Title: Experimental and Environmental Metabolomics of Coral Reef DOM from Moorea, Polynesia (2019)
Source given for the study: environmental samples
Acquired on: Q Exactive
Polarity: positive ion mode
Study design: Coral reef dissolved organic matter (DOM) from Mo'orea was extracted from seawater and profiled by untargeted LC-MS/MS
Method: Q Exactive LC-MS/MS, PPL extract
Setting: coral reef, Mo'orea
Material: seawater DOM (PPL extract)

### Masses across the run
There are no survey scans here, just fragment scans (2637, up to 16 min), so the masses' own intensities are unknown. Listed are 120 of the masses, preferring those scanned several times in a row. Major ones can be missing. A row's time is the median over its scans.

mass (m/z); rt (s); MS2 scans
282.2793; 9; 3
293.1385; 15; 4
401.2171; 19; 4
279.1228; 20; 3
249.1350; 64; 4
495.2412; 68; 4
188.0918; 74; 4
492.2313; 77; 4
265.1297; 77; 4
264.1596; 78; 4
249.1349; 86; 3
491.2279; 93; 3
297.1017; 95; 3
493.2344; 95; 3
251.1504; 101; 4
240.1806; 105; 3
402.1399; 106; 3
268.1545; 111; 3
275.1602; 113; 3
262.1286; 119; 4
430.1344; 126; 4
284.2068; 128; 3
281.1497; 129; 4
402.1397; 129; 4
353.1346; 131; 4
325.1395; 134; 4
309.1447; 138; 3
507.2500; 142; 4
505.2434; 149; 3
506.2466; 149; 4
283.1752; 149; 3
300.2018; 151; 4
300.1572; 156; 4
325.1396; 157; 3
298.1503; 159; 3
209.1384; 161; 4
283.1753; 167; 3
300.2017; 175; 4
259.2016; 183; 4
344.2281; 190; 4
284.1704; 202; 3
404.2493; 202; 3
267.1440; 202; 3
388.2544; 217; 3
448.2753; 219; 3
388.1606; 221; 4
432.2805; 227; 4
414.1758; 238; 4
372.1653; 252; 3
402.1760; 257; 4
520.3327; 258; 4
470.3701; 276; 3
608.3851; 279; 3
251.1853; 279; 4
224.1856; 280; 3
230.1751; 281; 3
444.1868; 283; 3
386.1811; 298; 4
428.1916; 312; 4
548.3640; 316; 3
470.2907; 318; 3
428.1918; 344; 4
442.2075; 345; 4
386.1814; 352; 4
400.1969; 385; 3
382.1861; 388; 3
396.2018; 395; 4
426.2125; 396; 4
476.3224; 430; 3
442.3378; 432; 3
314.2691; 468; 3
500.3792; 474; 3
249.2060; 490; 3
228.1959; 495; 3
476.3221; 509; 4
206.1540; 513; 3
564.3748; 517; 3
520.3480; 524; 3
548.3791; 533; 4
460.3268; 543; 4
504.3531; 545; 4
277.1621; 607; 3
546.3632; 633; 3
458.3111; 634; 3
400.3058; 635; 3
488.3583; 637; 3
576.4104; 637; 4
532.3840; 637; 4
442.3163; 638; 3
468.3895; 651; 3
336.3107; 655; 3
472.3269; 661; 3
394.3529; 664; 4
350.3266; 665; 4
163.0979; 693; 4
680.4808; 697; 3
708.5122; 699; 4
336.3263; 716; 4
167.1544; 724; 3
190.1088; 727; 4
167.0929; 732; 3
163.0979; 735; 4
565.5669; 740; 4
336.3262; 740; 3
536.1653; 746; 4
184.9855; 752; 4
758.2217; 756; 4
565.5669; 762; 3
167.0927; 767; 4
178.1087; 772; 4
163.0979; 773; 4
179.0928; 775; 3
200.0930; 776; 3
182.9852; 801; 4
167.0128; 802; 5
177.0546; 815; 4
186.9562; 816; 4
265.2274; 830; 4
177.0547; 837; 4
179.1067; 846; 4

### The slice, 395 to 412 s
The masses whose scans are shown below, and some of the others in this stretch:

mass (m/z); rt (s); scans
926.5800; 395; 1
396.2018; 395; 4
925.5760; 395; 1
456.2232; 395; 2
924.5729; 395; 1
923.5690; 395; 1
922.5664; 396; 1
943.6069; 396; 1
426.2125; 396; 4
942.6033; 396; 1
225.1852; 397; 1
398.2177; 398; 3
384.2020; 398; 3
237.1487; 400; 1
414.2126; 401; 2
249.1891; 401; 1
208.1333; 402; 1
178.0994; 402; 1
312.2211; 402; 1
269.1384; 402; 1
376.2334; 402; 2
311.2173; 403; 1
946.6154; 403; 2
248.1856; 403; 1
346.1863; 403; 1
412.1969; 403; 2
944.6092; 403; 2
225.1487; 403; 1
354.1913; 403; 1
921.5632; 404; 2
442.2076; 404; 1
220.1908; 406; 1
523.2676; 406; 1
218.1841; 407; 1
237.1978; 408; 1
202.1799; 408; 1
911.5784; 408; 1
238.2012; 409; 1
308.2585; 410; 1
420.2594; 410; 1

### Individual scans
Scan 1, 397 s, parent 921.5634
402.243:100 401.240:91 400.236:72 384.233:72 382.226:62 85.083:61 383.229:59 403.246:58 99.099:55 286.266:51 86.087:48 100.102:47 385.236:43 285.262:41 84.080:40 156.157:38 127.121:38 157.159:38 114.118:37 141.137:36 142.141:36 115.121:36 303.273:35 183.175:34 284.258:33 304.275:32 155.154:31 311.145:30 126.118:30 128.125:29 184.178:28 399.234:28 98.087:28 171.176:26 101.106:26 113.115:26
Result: Small ions: 157.159 C10H21O+. No formula scored well. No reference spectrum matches.

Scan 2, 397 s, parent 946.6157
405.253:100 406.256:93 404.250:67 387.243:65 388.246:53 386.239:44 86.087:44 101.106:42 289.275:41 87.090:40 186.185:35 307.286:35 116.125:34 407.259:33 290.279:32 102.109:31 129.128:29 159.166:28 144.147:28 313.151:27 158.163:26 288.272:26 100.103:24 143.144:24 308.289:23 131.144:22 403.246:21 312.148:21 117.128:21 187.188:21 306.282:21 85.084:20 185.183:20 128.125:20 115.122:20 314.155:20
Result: Small ions: 117.128 C7H17O+. No formula scored well. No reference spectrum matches.

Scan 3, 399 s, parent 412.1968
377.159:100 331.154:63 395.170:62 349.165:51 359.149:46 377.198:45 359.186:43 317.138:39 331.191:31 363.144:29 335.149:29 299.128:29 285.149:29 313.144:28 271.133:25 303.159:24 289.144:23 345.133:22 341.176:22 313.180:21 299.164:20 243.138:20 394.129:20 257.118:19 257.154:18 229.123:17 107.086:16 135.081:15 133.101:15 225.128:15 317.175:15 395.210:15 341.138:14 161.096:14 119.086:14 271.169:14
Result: C20H30NO8+; most likely C20H26O8 as [M+NH4]+. No structure assigned.
Peaks: 107.086 = C8H11+ | 119.086 = C9H11+ | 133.101 = C10H13+ | 135.081 = C9H11O+ | 161.096 = C11H13O+ | 225.128 = C16H17O+ | 229.123 = C15H17O2+ | 243.138 = C16H19O2+ | 257.154 = C17H21O2+ | 271.133 = C17H19O3+ | 271.169 = C18H23O2+ | 285.149 = C18H21O3+ | 289.144 = C17H21O4+ | 299.128 = C18H19O4+ | 299.164 = C19H23O3+ | 303.159 = C18H23O4+ | 313.144 = C19H21O4+ | 317.138 = C18H21O5+ | 317.175 = C19H25O4+ (CH5NO4 lost) | 331.154 = C19H23O5+ | 335.149 = C18H23O6+ (C2H7NO2 lost) | 341.138 = C20H21O5+ | 345.133 = C19H21O6+ | 349.165 = C19H25O6+ (CH5NO2 lost) | 359.149 = C20H23O6+ (2 H2O + NH3 lost) | 363.144 = C19H23O7+ | 377.159 = C20H25O7+ (H2O + NH3 lost) | 395.170 = C20H27O8+ (NH3 lost)

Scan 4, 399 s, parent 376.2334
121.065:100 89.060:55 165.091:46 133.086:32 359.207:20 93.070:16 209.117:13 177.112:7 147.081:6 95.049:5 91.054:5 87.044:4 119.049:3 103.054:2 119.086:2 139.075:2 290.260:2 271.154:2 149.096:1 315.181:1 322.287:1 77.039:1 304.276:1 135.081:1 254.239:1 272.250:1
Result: [M+NH4]+ of C18H30O7, probably OCCOCCOCCOCCOCCOCCOc1ccccc1. Class: Phenol ethers.
Chance of each structure for C18H30O7 [M+NH4]+: OCCOCCOCCOCCOCCOCCOc1ccccc1 (0.78) | other (0.22)
Peaks: 89.060 = C4H9O2+ (*CCOCCO) | 91.054 = C7H7+ | 93.070 = C7H9+ | 95.049 = C6H7O+ (*Oc1ccccc1) | 121.065 = C8H9O+ (*CCOc1ccccc1) | 133.086 = C6H13O3+ (*CCOCCOCCO) | 147.081 = C10H11O+ | 165.091 = C10H13O2+ (*CCOCCOc1ccccc1) | 177.112 = C8H17O4+ (*CCOCCOCCOCCO) | 359.207 = C18H31O7+ (NH3 lost)

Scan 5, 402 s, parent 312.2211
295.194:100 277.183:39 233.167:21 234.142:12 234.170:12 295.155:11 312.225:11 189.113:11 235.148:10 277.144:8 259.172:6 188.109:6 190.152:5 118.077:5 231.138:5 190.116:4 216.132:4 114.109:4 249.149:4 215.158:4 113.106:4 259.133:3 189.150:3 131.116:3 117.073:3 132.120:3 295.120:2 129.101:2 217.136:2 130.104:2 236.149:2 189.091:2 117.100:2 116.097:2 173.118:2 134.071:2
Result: Neutral losses: NH3 to 295.194, H2O + NH3 to 277.183. No formula scored well. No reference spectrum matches.

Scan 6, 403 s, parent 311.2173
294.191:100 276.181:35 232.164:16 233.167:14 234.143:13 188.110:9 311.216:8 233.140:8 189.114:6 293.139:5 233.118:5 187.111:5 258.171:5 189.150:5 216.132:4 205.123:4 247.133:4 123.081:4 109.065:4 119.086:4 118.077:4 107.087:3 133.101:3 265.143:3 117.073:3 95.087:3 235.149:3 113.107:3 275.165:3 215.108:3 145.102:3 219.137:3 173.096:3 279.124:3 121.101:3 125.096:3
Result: Neutral losses: NH3 to 294.191, H2O + NH3 to 276.181. Tentative formulas, best first: C13H31N2O6+, score 0.28. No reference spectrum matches.

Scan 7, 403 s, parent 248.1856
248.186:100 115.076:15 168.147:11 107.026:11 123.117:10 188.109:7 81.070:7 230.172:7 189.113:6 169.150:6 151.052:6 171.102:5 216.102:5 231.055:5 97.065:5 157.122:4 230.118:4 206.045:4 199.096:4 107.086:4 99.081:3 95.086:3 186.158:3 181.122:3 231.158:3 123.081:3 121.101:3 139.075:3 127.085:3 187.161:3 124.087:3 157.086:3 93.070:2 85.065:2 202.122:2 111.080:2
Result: Ion formula probably C12H26NO4+.

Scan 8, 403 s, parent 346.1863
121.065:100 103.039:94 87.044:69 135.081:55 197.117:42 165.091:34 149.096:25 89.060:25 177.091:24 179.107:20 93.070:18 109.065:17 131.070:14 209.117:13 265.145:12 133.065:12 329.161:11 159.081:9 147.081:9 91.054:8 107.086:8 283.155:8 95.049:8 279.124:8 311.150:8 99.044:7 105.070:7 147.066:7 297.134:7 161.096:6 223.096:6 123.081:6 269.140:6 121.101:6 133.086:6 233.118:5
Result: Tentatively O=C(O)COCCOCCOCCOCCOc1ccccc1 or a related isomer (C16H24O7, [M+NH4]+).
Chance of each structure for C16H24O7 [M+NH4]+: O=C(O)COCCOCCOCCOCCOc1ccccc1 (0.22) | other (0.78)
Peaks: 87.044 = C4H7O2+ | 89.060 = C4H9O2+ | 91.054 = C7H7+ | 93.070 = C7H9+ | 95.049 = C6H7O+ | 99.044 = C5H7O2+ | 103.039 = C4H7O3+ | 105.070 = C8H9+ | 107.086 = C8H11+ | 109.065 = C7H9O+ | 121.065 = C8H9O+ | 121.101 = C9H13+ | 123.081 = C8H11O+ | 131.070 = C6H11O3+ | 133.065 = C9H9O+ | 133.086 = C6H13O3+ | 135.081 = C9H11O+ | 147.066 = C6H11O4+ | 147.081 = C10H11O+ | 149.096 = C10H13O+ | 159.081 = C11H11O+ | 161.096 = C11H13O+ | 165.091 = C10H13O2+ | 177.091 = C11H13O2+ | 179.107 = C11H15O2+ | 197.117 = C11H17O3+ | 209.117 = C12H17O3+ | 233.118 = C14H17O3+ | 265.145 = C15H21O4+ | 279.124 = C15H19O5+ | 283.155 = C15H23O5+ (CH5NO2 lost) | 297.134 = C15H21O6+ | 311.150 = C16H23O6+ (H2O + NH3 lost)

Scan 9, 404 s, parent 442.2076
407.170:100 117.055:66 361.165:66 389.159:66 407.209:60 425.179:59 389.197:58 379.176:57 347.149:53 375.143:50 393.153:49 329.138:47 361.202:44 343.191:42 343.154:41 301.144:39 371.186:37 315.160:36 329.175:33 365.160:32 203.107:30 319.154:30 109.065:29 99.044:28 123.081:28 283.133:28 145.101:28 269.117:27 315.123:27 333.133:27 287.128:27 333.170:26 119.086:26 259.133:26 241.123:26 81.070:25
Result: C21H32NO9+; most likely C21H28O9 as [M+NH4]+. No structure assigned.
Peaks: 81.070 = C6H9+ | 99.044 = C5H7O2+ | 109.065 = C7H9O+ | 117.055 = C5H9O3+ | 119.086 = C9H11+ | 123.081 = C8H11O+ | 145.101 = C11H13+ | 203.107 = C13H15O2+ | 241.123 = C16H17O2+ | 259.133 = C16H19O3+ | 283.133 = C18H19O3+ | 301.144 = C18H21O4+ | 315.123 = C18H19O5+ | 315.160 = C19H23O4+ | 319.154 = C18H23O5+ | 329.138 = C19H21O5+ | 329.175 = C20H25O4+ | 333.133 = C18H21O6+ | 333.170 = C19H25O5+ | 343.154 = C20H23O5+ | 347.149 = C19H23O6+ | 361.165 = C20H25O6+ | 365.160 = C19H25O7+ (C2H7NO2 lost) | 379.176 = C20H27O7+ (CH5NO2 lost) | 389.159 = C21H25O7+ (2 H2O + NH3 lost) | 393.153 = C20H25O8+ | 407.170 = C21H27O8+ (H2O + NH3 lost)

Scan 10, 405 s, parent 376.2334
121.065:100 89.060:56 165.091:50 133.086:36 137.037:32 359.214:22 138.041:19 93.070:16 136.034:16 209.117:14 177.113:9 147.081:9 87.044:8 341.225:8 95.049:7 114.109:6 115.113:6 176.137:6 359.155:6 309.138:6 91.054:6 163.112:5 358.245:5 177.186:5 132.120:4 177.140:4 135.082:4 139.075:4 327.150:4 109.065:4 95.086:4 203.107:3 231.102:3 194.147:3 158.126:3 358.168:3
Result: [M+NH4]+ of C18H30O7, probably OCCOCCOCCOCCOCCOCCOc1ccccc1. Class: Phenol ethers.
Chance of each structure for C18H30O7 [M+NH4]+: OCCOCCOCCOCCOCCOCCOc1ccccc1 (0.74) | other (0.26)
Peaks: 87.044 = C4H7O2+ | 89.060 = C4H9O2+ (*CCOCCO) | 91.054 = C7H7+ | 93.070 = C7H9+ | 95.049 = C6H7O+ (*Oc1ccccc1) | 115.113 = C7H15O+ | 121.065 = C8H9O+ (*CCOc1ccccc1) | 133.086 = C6H13O3+ (*CCOCCOCCO) | 147.081 = C10H11O+ | 163.112 = C11H15O+ | 165.091 = C10H13O2+ (*CCOCCOc1ccccc1) | 177.113 = C8H17O4+ (*CCOCCOCCOCCO)

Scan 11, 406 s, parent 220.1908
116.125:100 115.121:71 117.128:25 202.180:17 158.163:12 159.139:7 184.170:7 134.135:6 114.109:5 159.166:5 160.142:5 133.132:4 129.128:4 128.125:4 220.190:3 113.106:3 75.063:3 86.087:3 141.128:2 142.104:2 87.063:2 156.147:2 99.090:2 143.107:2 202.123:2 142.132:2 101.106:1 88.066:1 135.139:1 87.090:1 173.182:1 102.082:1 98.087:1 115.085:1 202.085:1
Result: Ion formula probably C11H26NO3+. Another ion of the same compound would help confirm this. Much of the strong signal is not assigned to this ion.

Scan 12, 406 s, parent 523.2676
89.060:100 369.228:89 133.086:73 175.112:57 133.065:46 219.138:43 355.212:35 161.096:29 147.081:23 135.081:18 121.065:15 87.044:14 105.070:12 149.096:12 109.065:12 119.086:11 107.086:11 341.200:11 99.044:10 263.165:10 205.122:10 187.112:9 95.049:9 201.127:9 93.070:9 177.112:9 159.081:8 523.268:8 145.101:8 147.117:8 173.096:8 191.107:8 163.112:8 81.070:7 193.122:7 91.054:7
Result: Small ions: 163.112 C11H15O+, 149.096 C10H13O+, 147.117 C11H15+, 145.101 C11H13+, 135.081 C9H11O+, 133.086 C6H13O3+, 121.065 C8H9O+, 119.086 C9H11+, 109.065 C7H9O+, 107.086 C8H11+, 105.070 C8H9+, 99.044 C5H7O2+, 95.049 C6H7O+, 93.070 C7H9+, 91.054 C7H7+, 89.060 C4H9O2+, 87.044 C4H7O2+, 81.070 C6H9+. Tentative formulas, best first: C31H39O7+, score 0.18. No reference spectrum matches.

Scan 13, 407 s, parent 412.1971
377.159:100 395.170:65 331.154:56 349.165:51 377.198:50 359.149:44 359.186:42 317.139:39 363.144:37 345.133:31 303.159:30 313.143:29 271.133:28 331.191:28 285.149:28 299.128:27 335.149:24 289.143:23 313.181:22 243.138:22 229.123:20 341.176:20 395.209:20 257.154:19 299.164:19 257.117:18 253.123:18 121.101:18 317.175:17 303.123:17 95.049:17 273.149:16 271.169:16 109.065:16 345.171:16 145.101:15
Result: C20H30NO8+; most likely C20H26O8 as [M+NH4]+. No structure assigned.
Peaks: 95.049 = C6H7O+ | 109.065 = C7H9O+ | 121.101 = C9H13+ | 145.101 = C11H13+ | 229.123 = C15H17O2+ | 243.138 = C16H19O2+ | 253.123 = C17H17O2+ | 257.154 = C17H21O2+ | 271.133 = C17H19O3+ | 271.169 = C18H23O2+ | 273.149 = C17H21O3+ | 285.149 = C18H21O3+ | 289.143 = C17H21O4+ | 299.128 = C18H19O4+ | 299.164 = C19H23O3+ | 303.123 = C17H19O5+ | 303.159 = C18H23O4+ | 313.143 = C19H21O4+ | 317.139 = C18H21O5+ | 317.175 = C19H25O4+ (CH5NO4 lost) | 331.154 = C19H23O5+ | 335.149 = C18H23O6+ (C2H7NO2 lost) | 345.133 = C19H21O6+ | 349.165 = C19H25O6+ (CH5NO2 lost) | 359.149 = C20H23O6+ (2 H2O + NH3 lost) | 363.144 = C19H23O7+ | 377.159 = C20H25O7+ (H2O + NH3 lost) | 395.170 = C20H27O8+ (NH3 lost)

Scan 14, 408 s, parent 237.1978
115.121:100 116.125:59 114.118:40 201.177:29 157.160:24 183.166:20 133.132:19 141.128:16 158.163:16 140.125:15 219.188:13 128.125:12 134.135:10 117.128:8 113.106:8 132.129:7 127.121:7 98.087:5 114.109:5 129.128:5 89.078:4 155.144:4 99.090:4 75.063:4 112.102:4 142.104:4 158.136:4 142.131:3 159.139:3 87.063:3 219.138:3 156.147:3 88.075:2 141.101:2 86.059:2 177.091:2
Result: Neutral losses: H2O to 219.188, 2 H2O to 201.177, 3 H2O to 183.166. Small ions: 141.128 C9H17O+. No formula scored well. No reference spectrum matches.

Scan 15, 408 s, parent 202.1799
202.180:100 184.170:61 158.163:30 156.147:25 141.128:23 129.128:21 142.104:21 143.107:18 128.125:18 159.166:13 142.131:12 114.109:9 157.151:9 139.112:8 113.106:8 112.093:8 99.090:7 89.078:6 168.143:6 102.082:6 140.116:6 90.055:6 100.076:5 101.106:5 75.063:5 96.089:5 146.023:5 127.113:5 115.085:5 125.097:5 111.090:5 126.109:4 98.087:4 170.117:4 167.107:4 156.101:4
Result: Ion formula probably C11H24NO2+.

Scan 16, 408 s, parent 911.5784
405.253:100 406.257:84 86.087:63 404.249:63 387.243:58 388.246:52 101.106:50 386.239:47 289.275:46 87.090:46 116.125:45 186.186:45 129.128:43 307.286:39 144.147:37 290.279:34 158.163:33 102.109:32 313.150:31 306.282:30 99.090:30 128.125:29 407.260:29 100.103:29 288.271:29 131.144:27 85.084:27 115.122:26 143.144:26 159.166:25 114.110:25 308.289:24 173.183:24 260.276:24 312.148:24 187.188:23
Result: Small ions: 131.144 C8H19O+, 129.128 C8H17O+. No formula scored well. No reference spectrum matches.

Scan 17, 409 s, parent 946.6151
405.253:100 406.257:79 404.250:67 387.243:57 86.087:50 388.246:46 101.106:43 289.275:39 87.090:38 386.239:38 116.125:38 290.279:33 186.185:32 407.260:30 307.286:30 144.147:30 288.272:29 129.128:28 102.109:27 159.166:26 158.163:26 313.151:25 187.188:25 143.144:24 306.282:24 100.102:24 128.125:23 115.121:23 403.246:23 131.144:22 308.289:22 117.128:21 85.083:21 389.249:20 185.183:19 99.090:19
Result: No formula scored well. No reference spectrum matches.

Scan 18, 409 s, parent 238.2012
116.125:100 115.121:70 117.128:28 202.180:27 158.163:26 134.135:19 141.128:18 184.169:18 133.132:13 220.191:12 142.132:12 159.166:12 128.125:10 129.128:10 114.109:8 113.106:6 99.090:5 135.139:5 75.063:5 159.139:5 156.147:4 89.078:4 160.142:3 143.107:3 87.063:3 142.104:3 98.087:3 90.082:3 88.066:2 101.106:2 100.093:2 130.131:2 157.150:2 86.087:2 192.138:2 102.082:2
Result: The ion is C11H28NO4+. A better scan would help confirm this. Much of the strong signal is not assigned to this ion.

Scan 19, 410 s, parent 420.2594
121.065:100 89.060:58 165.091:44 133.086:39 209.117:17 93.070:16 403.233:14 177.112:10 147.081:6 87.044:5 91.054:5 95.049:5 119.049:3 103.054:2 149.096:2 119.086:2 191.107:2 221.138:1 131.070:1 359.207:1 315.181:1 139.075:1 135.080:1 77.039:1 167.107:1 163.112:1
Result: [M+NH4]+ of C20H34O8, probably OCCOCCOCCOCCOCCOCCOCCOc1ccccc1. Class: Phenol ethers.
Chance of each structure for C20H34O8 [M+NH4]+: OCCOCCOCCOCCOCCOCCOCCOc1ccccc1 (0.78) | other (0.22)
Peaks: 87.044 = C4H7O2+ | 89.060 = C4H9O2+ (*CCOCCO) | 91.054 = C7H7+ | 93.070 = C7H9+ | 95.049 = C6H7O+ (*Oc1ccccc1) | 121.065 = C8H9O+ (*CCOc1ccccc1) | 133.086 = C6H13O3+ (*CCOCCOCCO) | 147.081 = C10H11O+ | 165.091 = C10H13O2+ (*CCOCCOc1ccccc1) | 177.112 = C8H17O4+ (*CCOCCOCCOCCO) | 209.117 = C12H17O3+ (*CCOCCOCCOc1ccccc1) | 403.233 = C20H35O8+ (NH3 lost)

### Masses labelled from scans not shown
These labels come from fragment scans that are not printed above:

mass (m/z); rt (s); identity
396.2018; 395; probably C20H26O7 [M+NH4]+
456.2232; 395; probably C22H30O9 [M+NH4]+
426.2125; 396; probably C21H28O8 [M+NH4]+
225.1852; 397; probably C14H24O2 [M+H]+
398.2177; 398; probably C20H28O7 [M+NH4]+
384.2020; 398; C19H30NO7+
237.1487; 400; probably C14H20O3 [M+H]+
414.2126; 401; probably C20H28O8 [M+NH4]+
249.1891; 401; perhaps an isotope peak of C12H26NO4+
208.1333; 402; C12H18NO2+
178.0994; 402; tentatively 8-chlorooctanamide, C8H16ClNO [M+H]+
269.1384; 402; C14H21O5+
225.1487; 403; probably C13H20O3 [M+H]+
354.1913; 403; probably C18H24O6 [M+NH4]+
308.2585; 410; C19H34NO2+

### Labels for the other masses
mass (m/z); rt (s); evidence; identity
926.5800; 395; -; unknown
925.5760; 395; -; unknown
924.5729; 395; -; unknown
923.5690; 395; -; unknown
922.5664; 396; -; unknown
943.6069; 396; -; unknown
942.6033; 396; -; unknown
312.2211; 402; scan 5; unknown
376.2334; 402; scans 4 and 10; likely OCCOCCOCCOCCOCCOCCOc1ccccc1, C18H30O7 [M+NH4]+, usually a lab contaminant
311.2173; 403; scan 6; unknown
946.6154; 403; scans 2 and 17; unknown
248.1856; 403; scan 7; tentatively C12H26NO4+
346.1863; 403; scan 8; tentatively O=C(O)COCCOCCOCCOCCOc1ccccc1 or an isomer, C16H24O7 [M+NH4]+, usually a lab contaminant
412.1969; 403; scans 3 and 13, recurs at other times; probably C20H26O8 [M+NH4]+ (perhaps background, or a peak's tail)
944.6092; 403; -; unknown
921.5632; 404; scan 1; unknown
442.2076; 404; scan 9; probably C21H28O9 [M+NH4]+
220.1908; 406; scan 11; tentatively C11H26NO3+ (the spectrum may be mixed)
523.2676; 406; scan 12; unknown
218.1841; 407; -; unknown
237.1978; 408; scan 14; unknown
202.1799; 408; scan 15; tentatively C11H24NO2+
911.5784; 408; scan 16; unknown
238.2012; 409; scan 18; probably C11H28NO4+ (the spectrum may be mixed)
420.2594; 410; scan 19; likely OCCOCCOCCOCCOCCOCCOCCOc1ccccc1, C20H34O8 [M+NH4]+, usually a lab contaminant